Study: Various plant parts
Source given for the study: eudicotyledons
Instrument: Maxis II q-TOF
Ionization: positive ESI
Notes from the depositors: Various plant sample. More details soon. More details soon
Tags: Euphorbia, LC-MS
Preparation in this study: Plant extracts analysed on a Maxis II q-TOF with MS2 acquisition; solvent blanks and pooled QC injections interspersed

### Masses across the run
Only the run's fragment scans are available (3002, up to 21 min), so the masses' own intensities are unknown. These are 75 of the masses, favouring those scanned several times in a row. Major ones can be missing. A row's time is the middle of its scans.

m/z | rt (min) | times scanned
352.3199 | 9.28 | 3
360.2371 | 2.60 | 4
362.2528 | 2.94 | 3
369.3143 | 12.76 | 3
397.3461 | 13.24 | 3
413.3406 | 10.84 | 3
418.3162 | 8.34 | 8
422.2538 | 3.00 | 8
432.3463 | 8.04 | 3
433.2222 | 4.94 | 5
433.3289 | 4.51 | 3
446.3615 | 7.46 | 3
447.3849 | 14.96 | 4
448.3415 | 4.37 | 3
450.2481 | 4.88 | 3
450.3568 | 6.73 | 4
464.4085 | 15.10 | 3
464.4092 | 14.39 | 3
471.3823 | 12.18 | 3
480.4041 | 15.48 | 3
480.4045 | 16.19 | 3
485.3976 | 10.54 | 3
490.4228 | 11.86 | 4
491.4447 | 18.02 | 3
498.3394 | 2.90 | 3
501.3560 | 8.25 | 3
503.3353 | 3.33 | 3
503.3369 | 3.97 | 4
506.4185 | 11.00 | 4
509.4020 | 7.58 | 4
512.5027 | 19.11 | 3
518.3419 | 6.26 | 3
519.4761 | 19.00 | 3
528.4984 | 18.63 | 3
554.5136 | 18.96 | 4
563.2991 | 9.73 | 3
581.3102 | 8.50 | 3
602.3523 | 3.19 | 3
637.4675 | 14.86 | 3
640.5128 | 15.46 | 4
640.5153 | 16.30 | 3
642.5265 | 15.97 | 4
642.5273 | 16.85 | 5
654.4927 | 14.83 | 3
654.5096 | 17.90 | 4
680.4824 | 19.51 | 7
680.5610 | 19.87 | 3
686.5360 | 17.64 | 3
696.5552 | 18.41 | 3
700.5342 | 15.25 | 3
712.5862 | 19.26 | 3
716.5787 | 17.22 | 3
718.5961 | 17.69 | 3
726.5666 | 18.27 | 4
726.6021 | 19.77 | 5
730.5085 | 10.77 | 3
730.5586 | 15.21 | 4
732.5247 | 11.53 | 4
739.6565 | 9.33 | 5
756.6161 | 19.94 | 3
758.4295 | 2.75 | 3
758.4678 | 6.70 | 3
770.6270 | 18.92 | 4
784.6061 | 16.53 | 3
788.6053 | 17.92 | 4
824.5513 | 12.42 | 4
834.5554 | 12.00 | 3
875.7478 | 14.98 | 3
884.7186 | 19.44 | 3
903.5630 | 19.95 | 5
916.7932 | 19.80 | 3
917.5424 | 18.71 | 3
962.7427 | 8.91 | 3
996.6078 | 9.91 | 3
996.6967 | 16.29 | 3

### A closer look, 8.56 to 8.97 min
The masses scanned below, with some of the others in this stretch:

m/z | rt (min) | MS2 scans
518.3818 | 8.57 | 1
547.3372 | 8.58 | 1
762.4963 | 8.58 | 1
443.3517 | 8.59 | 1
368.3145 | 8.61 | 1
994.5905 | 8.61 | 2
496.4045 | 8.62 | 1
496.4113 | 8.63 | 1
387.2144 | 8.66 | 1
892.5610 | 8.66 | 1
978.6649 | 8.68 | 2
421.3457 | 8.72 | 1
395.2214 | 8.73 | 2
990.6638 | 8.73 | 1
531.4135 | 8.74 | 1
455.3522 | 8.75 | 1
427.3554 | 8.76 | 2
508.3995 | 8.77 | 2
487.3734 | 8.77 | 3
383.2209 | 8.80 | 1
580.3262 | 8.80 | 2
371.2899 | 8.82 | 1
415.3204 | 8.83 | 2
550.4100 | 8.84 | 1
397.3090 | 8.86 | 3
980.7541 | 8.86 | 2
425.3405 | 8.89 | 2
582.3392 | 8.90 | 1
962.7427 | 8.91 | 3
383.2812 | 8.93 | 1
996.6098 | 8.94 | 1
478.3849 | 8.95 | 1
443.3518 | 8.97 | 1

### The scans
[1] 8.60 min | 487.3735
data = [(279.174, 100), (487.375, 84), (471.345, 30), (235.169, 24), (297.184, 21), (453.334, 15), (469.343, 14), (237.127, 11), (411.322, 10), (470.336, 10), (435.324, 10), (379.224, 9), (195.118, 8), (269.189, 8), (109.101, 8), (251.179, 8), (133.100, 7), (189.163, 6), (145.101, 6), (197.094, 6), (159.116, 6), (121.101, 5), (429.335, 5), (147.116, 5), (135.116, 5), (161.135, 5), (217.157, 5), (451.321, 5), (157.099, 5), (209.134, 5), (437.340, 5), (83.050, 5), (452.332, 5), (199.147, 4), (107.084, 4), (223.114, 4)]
Best ion formula, uncertain: C26H51N2O6+. This ion alone may not settle the call.

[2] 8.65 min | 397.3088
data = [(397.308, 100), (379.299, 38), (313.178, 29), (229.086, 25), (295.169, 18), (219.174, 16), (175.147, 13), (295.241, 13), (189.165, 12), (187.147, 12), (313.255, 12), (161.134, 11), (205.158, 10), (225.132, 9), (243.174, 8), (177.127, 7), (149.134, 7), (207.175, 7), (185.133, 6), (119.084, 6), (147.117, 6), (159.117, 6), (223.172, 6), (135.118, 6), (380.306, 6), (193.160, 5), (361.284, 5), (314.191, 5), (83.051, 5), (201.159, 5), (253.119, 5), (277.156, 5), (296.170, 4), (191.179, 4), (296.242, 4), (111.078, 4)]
Best ion formula, uncertain: C27H41O2+. Confidence 0.78.
Fragment ions: 397.308 C27H41O2+ (precursor) | 379.299 C27H39O+ (H2O lost) | 361.284 C27H37+ (2 H2O lost) | 313.255 C22H33O+ (C5H8O lost) | 295.241 C22H31+ | 243.174 C17H23O+ | 219.174 C15H23O+ | 207.175 C14H23O+ | 205.158 C14H21O+ | 193.160 C13H21O+ | 191.179 C14H23+ | 189.165 C14H21+ | 187.147 C14H19+ | 185.133 C14H17+ | 177.127 C12H17O+ | 119.084 C9H11+ | 83.051 C5H7O+

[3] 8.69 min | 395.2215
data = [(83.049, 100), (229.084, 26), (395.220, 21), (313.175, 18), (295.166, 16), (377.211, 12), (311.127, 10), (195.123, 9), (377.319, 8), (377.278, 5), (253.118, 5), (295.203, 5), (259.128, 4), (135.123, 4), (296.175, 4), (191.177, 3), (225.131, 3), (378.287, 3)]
The ion is C25H31O4+. Confidence 1.00.
Fragment ions: 395.220 C25H31O4+ (precursor) | 377.211 C25H29O3+ (H2O lost) | 311.127 C19H19O4+ (C6H12 lost) | 295.203 C21H27O+ | 295.166 C20H23O2+ | 229.084 C14H13O3+ | 83.049 C5H7O+

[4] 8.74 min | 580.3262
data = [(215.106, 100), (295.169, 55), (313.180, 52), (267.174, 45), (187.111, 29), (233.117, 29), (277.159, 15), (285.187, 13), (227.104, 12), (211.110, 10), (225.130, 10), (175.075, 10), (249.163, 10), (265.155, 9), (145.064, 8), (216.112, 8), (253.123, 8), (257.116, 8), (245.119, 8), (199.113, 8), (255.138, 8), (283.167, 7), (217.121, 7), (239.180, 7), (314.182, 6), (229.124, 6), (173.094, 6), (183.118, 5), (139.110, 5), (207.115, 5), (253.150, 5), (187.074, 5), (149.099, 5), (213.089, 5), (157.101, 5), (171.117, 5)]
C34H46NO7+; most likely C34H42O7 as [M+NH4]+. No structure assigned. Confidence 0.97.
Fragment ions: 313.180 C20H25O3+ | 295.169 C20H23O2+ | 285.187 C19H25O2+ | 283.167 C19H23O2+ | 277.159 C20H21O+ | 267.174 C19H23O+ | 265.155 C19H21O+ | 257.116 C16H17O3+ | 255.138 C17H19O2+ | 253.123 C17H17O2+ | 249.163 C19H21+ | 245.119 C15H17O3+ | 239.180 C18H23+ | 233.117 C14H17O3+ | 229.124 C15H17O2+ | 227.104 C15H15O2+ | 217.121 C14H17O2+ | 215.106 C14H15O2+ | 213.089 C14H13O2+ | 211.110 C15H15O+ | 207.115 C16H15+ | 199.113 C14H15O+ | 187.111 C13H15O+ | 187.074 C12H11O2+ | 183.118 C14H15+ | 175.075 C11H11O2+ | 173.094 C12H13O+ | 171.117 C13H15+ | 157.101 C12H13+ | 145.064 C10H9O+ | 139.110 C9H15O+

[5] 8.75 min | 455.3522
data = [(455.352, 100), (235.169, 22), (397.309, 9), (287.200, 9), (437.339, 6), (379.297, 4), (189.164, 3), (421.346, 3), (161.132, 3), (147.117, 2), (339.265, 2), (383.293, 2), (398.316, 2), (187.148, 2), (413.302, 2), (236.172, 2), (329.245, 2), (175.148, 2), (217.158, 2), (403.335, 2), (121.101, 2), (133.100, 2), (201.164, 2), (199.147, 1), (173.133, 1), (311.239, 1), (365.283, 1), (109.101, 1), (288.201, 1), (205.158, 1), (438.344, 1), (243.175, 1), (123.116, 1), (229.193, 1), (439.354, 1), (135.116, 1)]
The ion is C30H47O3+. Confidence 1.00.
Fragment ions: 455.352 C30H47O3+ (precursor) | 437.339 C30H45O2+ (H2O lost) | 413.302 C27H41O3+ (C3H6 lost) | 397.309 C27H41O2+ (C3H6O lost) | 383.293 C26H39O2+ (C4H8O lost) | 379.297 C27H39O+ (C3H8O2 lost) | 365.283 C26H37O+ (C4H10O2 lost) | 339.265 C24H35O+ | 329.245 C22H33O2+ | 311.239 C22H31O+ | 287.200 C19H27O2+ | 243.175 C17H23O+ | 235.169 C15H23O2+ | 229.193 C17H25+ | 217.158 C15H21O+ | 205.158 C14H21O+ | 201.164 C15H21+ | 199.147 C15H19+ | 189.164 C14H21+ | 187.148 C14H19+ | 173.133 C13H17+ | 109.101 C8H13+

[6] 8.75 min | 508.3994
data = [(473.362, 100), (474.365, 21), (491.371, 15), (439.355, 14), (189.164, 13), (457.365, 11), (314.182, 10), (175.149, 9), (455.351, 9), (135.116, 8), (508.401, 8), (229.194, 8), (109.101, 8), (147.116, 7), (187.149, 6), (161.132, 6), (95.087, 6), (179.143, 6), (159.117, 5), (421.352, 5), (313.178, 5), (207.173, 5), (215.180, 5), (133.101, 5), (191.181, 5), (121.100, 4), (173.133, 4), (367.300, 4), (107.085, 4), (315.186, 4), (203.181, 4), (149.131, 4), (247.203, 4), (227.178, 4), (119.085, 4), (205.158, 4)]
C30H54NO5+; most likely C30H50O5 as [M+NH4]+. No structure assigned. Confidence 0.97.
Fragment ions: 508.401 C30H54NO5+ (precursor) | 491.371 C30H51O5+ (NH3 lost) | 473.362 C30H49O4+ (H2O + NH3 lost) | 455.351 C30H47O3+ (2 H2O + NH3 lost) | 229.194 C17H25+ | 215.180 C16H23+ | 207.173 C14H23O+ | 191.181 C14H23+ | 189.164 C14H21+ | 187.149 C14H19+ | 179.143 C12H19O+ | 173.133 C13H17+ | 109.101 C8H13+ | 107.085 C8H11+ | 95.087 C7H11+

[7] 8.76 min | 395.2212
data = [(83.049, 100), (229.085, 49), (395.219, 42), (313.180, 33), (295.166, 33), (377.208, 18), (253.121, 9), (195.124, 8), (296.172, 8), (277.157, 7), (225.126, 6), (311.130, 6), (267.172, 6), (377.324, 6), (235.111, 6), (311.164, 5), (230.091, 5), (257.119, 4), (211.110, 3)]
The ion is C25H31O4+. Confidence 1.00.
Fragment ions: 395.219 C25H31O4+ (precursor) | 377.208 C25H29O3+ (H2O lost) | 313.180 C20H25O3+ (C5H6O lost) | 311.164 C20H23O3+ (C5H8O lost) | 311.130 C19H19O4+ (C6H12 lost) | 295.166 C20H23O2+ | 277.157 C20H21O+ | 267.172 C19H23O+ | 257.119 C16H17O3+ | 253.121 C17H17O2+ | 235.111 C17H15O+ | 229.085 C14H13O3+ | 225.126 C16H17O+ | 83.049 C5H7O+

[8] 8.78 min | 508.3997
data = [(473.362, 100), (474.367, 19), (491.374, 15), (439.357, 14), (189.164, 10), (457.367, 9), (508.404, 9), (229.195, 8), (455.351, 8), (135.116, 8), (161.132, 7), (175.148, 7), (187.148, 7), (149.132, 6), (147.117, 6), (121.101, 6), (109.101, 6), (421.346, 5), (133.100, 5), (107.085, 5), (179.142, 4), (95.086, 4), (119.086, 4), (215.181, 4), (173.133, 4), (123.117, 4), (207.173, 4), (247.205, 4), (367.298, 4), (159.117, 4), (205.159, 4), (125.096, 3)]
C30H54NO5+; most likely C30H50O5 as [M+NH4]+. No structure assigned. Confidence 0.97.
Fragment ions: 508.404 C30H54NO5+ (precursor) | 491.374 C30H51O5+ (NH3 lost) | 473.362 C30H49O4+ (H2O + NH3 lost) | 455.351 C30H47O3+ (2 H2O + NH3 lost) | 229.195 C17H25+ | 215.181 C16H23+ | 189.164 C14H21+ | 187.148 C14H19+ | 179.142 C12H19O+ | 173.133 C13H17+ | 119.086 C9H11+ | 109.101 C8H13+ | 107.085 C8H11+ | 95.086 C7H11+

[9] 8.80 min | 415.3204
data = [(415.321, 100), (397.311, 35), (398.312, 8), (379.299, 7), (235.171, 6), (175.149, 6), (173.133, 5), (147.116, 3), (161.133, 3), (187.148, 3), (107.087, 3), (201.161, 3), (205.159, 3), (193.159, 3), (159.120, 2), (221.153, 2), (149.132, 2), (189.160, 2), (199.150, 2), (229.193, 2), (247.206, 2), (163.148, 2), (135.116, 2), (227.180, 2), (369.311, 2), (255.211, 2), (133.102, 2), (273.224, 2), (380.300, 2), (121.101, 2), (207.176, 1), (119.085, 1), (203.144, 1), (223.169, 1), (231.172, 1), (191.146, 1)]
C27H43O3+; most likely C27H42O3 as [M+H]+. No structure assigned. Confidence 0.85.
Fragment ions: 415.321 C27H43O3+ (precursor) | 397.311 C27H41O2+ (H2O lost) | 379.299 C27H39O+ (2 H2O lost) | 369.311 C26H41O+ (CH2O2 lost) | 273.224 C19H29O+ | 255.211 C19H27+ | 247.206 C17H27O+ | 235.171 C15H23O2+ | 229.193 C17H25+ | 227.180 C17H23+ | 223.169 C14H23O2+ | 221.153 C14H21O2+ | 207.176 C14H23O+ | 205.159 C14H21O+ | 203.144 C14H19O+ | 201.161 C15H21+ | 193.159 C13H21O+ | 187.148 C14H19+ | 173.133 C13H17+ | 119.085 C9H11+

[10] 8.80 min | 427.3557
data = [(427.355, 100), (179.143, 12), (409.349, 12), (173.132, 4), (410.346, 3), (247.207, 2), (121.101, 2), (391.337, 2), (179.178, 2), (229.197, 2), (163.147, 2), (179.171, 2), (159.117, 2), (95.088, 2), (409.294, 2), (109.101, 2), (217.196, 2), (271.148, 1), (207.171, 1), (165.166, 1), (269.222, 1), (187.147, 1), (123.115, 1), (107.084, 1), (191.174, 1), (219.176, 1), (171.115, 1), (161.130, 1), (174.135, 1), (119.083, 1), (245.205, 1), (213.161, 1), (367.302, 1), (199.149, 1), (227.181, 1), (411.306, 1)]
Best ion formula, uncertain: C29H47O2+. Confidence 0.90.
Structure candidates for C29H46O2 [M+H]+, most likely first: CC(C)=CCCC(C)C1C(=O)CC2C3CC=C4C(C)(C)C(O)CCC4(C)C3CCC21C, p=0.14 | CC(C)=CCCC(C)C1CCC2C3CC=C4C(C)(C)C(=O)C(O)CC4(C)C3CCC12C, p=0.10 | CC(C)=CCCC(C)C1C(O)CC2C3CC=C4C(C)(C)C(=O)CCC4(C)C3CCC21C, p=0.07 | other, p=0.69
Fragment ions: 427.355 C29H47O2+ (precursor) | 409.349 C29H45O+ (H2O lost) | 391.337 C29H43+ (2 H2O lost) | 367.302 C26H39O+ (C3H8O lost) | 247.207 C17H27O+ | 229.197 C17H25+ | 227.181 C17H23+ | 219.176 C15H23O+ | 217.196 C16H25+ | 213.161 C16H21+ | 199.149 C15H19+ | 187.147 C14H19+ | 179.178 C13H23+ | 179.143 C12H19O+ | 173.132 C13H17+ | 171.115 C13H15+ | 109.101 C8H13+ | 107.084 C8H11+

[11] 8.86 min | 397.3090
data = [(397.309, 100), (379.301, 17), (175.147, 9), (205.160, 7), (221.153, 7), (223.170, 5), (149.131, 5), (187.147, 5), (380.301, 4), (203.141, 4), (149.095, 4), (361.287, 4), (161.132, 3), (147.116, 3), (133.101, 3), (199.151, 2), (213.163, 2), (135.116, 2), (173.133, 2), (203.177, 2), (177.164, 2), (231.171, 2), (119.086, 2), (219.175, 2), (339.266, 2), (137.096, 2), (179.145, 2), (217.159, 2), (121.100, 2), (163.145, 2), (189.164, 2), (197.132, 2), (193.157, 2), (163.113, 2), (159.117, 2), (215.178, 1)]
The ion is C27H41O2+. Confidence 1.00.
Fragment ions: 397.309 C27H41O2+ (precursor) | 379.301 C27H39O+ (H2O lost) | 361.287 C27H37+ (2 H2O lost) | 339.266 C24H35O+ (C3H6O lost) | 231.171 C16H23O+ | 223.170 C14H23O2+ | 221.153 C14H21O2+ | 219.175 C15H23O+ | 217.159 C15H21O+ | 215.178 C16H23+ | 213.163 C16H21+ | 205.160 C14H21O+ | 203.177 C15H23+ | 203.141 C14H19O+ | 197.132 C15H17+ | 193.157 C13H21O+ | 189.164 C14H21+ | 187.147 C14H19+ | 177.164 C13H21+ | 173.133 C13H17+ | 149.095 C10H13O+ | 137.096 C9H13O+ | 119.086 C9H11+

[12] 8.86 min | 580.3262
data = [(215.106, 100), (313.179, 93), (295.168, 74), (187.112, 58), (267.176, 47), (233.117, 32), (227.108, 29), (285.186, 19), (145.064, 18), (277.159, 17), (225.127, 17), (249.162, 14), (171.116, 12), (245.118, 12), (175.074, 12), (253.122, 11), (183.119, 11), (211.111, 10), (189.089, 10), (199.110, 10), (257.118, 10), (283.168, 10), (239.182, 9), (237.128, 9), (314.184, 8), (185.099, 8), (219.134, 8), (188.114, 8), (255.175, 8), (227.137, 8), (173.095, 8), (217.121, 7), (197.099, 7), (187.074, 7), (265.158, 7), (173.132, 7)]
C34H46NO7+; most likely C34H42O7 as [M+NH4]+. No structure assigned. Confidence 0.96. Class: Prenol lipids.
Fragment ions: 313.179 C20H25O3+ | 295.168 C20H23O2+ | 285.186 C19H25O2+ | 283.168 C19H23O2+ | 277.159 C20H21O+ | 267.176 C19H23O+ | 265.158 C19H21O+ | 257.118 C16H17O3+ | 255.175 C18H23O+ | 253.122 C17H17O2+ | 249.162 C19H21+ | 245.118 C15H17O3+ | 239.182 C18H23+ | 237.128 C17H17O+ | 233.117 C14H17O3+ | 227.108 C15H15O2+ | 225.127 C16H17O+ | 217.121 C14H17O2+ | 215.106 C14H15O2+ | 211.111 C15H15O+ | 199.110 C14H15O+ | 189.089 C12H13O2+ | 187.112 C13H15O+ | 187.074 C12H11O2+ | 175.074 C11H11O2+ | 173.132 C13H17+ | 173.095 C12H13O+ | 171.116 C13H15+ | 145.064 C10H9O+

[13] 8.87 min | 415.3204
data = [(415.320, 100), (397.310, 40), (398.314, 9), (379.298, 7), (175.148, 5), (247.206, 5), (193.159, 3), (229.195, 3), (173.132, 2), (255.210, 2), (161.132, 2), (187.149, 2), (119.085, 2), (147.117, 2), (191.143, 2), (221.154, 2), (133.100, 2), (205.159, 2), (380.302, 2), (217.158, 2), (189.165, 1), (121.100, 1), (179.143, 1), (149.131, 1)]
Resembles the [M+H]+ spectrum of 9-acetyl-17-hydroxy-10,14-dimethyl-20-oxahexacyclo[11.9.0.0<2,10>.0<4,9>.0<14, 19>.0<19,21>]docosane (CC(=O)C12CCCCC1CC1C3CC4OC45CC(O)CCC5(C)C3CCC12C, m/z 387.2894); the precursor differs by +C2H4. 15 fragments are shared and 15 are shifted. Ion C27H43O3+, neutral C27H42O3. Treat the relationship as a lead only.
Fragment ions: 415.320 C27H43O3+ (precursor) | 397.310 C27H41O2+ (H2O lost) | 379.298 C27H39O+ (2 H2O lost) | 255.210 C19H27+ | 229.195 C17H25+ | 221.154 C14H21O2+ | 217.158 C15H21O+ | 205.159 C14H21O+ | 193.159 C13H21O+ | 191.143 C13H19O+ | 189.165 C14H21+ | 187.149 C14H19+ | 179.143 C12H19O+ | 173.132 C13H17+ | 119.085 C9H11+

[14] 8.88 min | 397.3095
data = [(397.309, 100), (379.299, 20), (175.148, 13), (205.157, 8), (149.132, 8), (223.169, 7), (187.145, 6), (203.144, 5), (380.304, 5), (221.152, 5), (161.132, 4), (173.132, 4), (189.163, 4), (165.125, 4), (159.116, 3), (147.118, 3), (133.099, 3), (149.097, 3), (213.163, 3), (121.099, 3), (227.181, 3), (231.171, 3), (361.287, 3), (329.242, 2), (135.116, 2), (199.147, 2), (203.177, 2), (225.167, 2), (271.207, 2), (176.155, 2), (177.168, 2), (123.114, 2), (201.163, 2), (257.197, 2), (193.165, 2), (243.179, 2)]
The ion is C27H41O2+. Confidence 1.00.
Fragment ions: 397.309 C27H41O2+ (precursor) | 379.299 C27H39O+ (H2O lost) | 361.287 C27H37+ (2 H2O lost) | 271.207 C19H27O+ | 231.171 C16H23O+ | 227.181 C17H23+ | 223.169 C14H23O2+ | 221.152 C14H21O2+ | 213.163 C16H21+ | 205.157 C14H21O+ | 203.177 C15H23+ | 203.144 C14H19O+ | 201.163 C15H21+ | 199.147 C15H19+ | 189.163 C14H21+ | 173.132 C13H17+ | 149.097 C10H13O+

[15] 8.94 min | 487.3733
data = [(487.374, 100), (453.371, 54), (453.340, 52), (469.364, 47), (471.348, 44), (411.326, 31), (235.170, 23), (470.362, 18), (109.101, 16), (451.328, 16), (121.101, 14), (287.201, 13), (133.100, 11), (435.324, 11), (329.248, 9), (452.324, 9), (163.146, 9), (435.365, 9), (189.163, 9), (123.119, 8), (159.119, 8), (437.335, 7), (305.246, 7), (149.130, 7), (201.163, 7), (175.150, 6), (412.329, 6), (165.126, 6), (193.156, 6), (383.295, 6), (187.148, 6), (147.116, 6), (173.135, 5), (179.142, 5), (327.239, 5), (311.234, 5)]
Candidate ion formulas, none certain: C31H51O4+, score 0.67. Assuming C31H51O4+: assigned product ions: 471.348 C30H47O4+, 469.364 C31H49O3+, 453.340 C30H45O3+, 435.324 C30H43O2+, 411.326 C28H43O2+, 383.295 C26H39O2+, 329.248 C22H33O2+, 311.234 C22H31O+, 305.246 C20H33O2+, 287.201 C19H27O2+, 235.170 C15H23O2+, 201.163 C15H21+, 193.156 C13H21O+, 189.163 C14H21+, 187.148 C14H19+, 179.142 C12H19O+, 165.126 C11H17O+, 109.101 C8H13+. Neutral losses: H2O to 469.364.

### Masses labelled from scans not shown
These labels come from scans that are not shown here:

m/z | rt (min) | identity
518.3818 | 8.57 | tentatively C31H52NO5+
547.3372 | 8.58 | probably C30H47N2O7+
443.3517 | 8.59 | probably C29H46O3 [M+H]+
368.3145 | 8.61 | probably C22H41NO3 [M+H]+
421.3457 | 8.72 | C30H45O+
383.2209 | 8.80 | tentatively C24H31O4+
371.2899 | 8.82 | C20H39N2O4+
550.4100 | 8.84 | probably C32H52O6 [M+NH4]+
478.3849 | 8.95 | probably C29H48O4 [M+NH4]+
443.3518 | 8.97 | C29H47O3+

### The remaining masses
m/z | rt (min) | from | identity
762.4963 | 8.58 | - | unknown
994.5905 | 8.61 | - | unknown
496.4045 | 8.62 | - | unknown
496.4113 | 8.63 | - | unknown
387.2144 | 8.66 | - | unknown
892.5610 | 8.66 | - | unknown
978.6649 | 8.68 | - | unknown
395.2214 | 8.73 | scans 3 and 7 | C25H31O4+
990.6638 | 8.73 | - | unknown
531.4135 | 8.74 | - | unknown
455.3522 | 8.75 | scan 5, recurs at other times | C30H47O3+ (perhaps background, or a peak's tail)
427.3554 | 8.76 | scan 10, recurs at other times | tentatively C29H47O2+ (perhaps background, or a peak's tail)
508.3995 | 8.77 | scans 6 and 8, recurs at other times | probably C30H50O5 [M+NH4]+ (perhaps background, or a peak's tail)
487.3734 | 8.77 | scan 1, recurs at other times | tentatively C26H51N2O6+ (perhaps background, or a peak's tail)
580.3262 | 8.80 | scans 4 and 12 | probably C34H42O7 [M+NH4]+
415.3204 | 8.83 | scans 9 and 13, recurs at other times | probably C27H42O3 [M+H]+ (perhaps background, or a peak's tail)
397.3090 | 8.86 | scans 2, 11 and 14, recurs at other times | tentatively C27H41O2+ (perhaps background, or a peak's tail)
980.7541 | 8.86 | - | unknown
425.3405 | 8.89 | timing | probably [M+H-2H2O]+ of the molecule that gives 478.3849 (C29H48O4)
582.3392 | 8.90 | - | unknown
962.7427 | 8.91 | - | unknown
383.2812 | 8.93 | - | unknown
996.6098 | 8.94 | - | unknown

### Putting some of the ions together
- At 8.95 min, 2 masses probably come from one molecule, C29H48O4: 478.3849 [M+NH4]+ and 425.3405 [M+H-2H2O]+.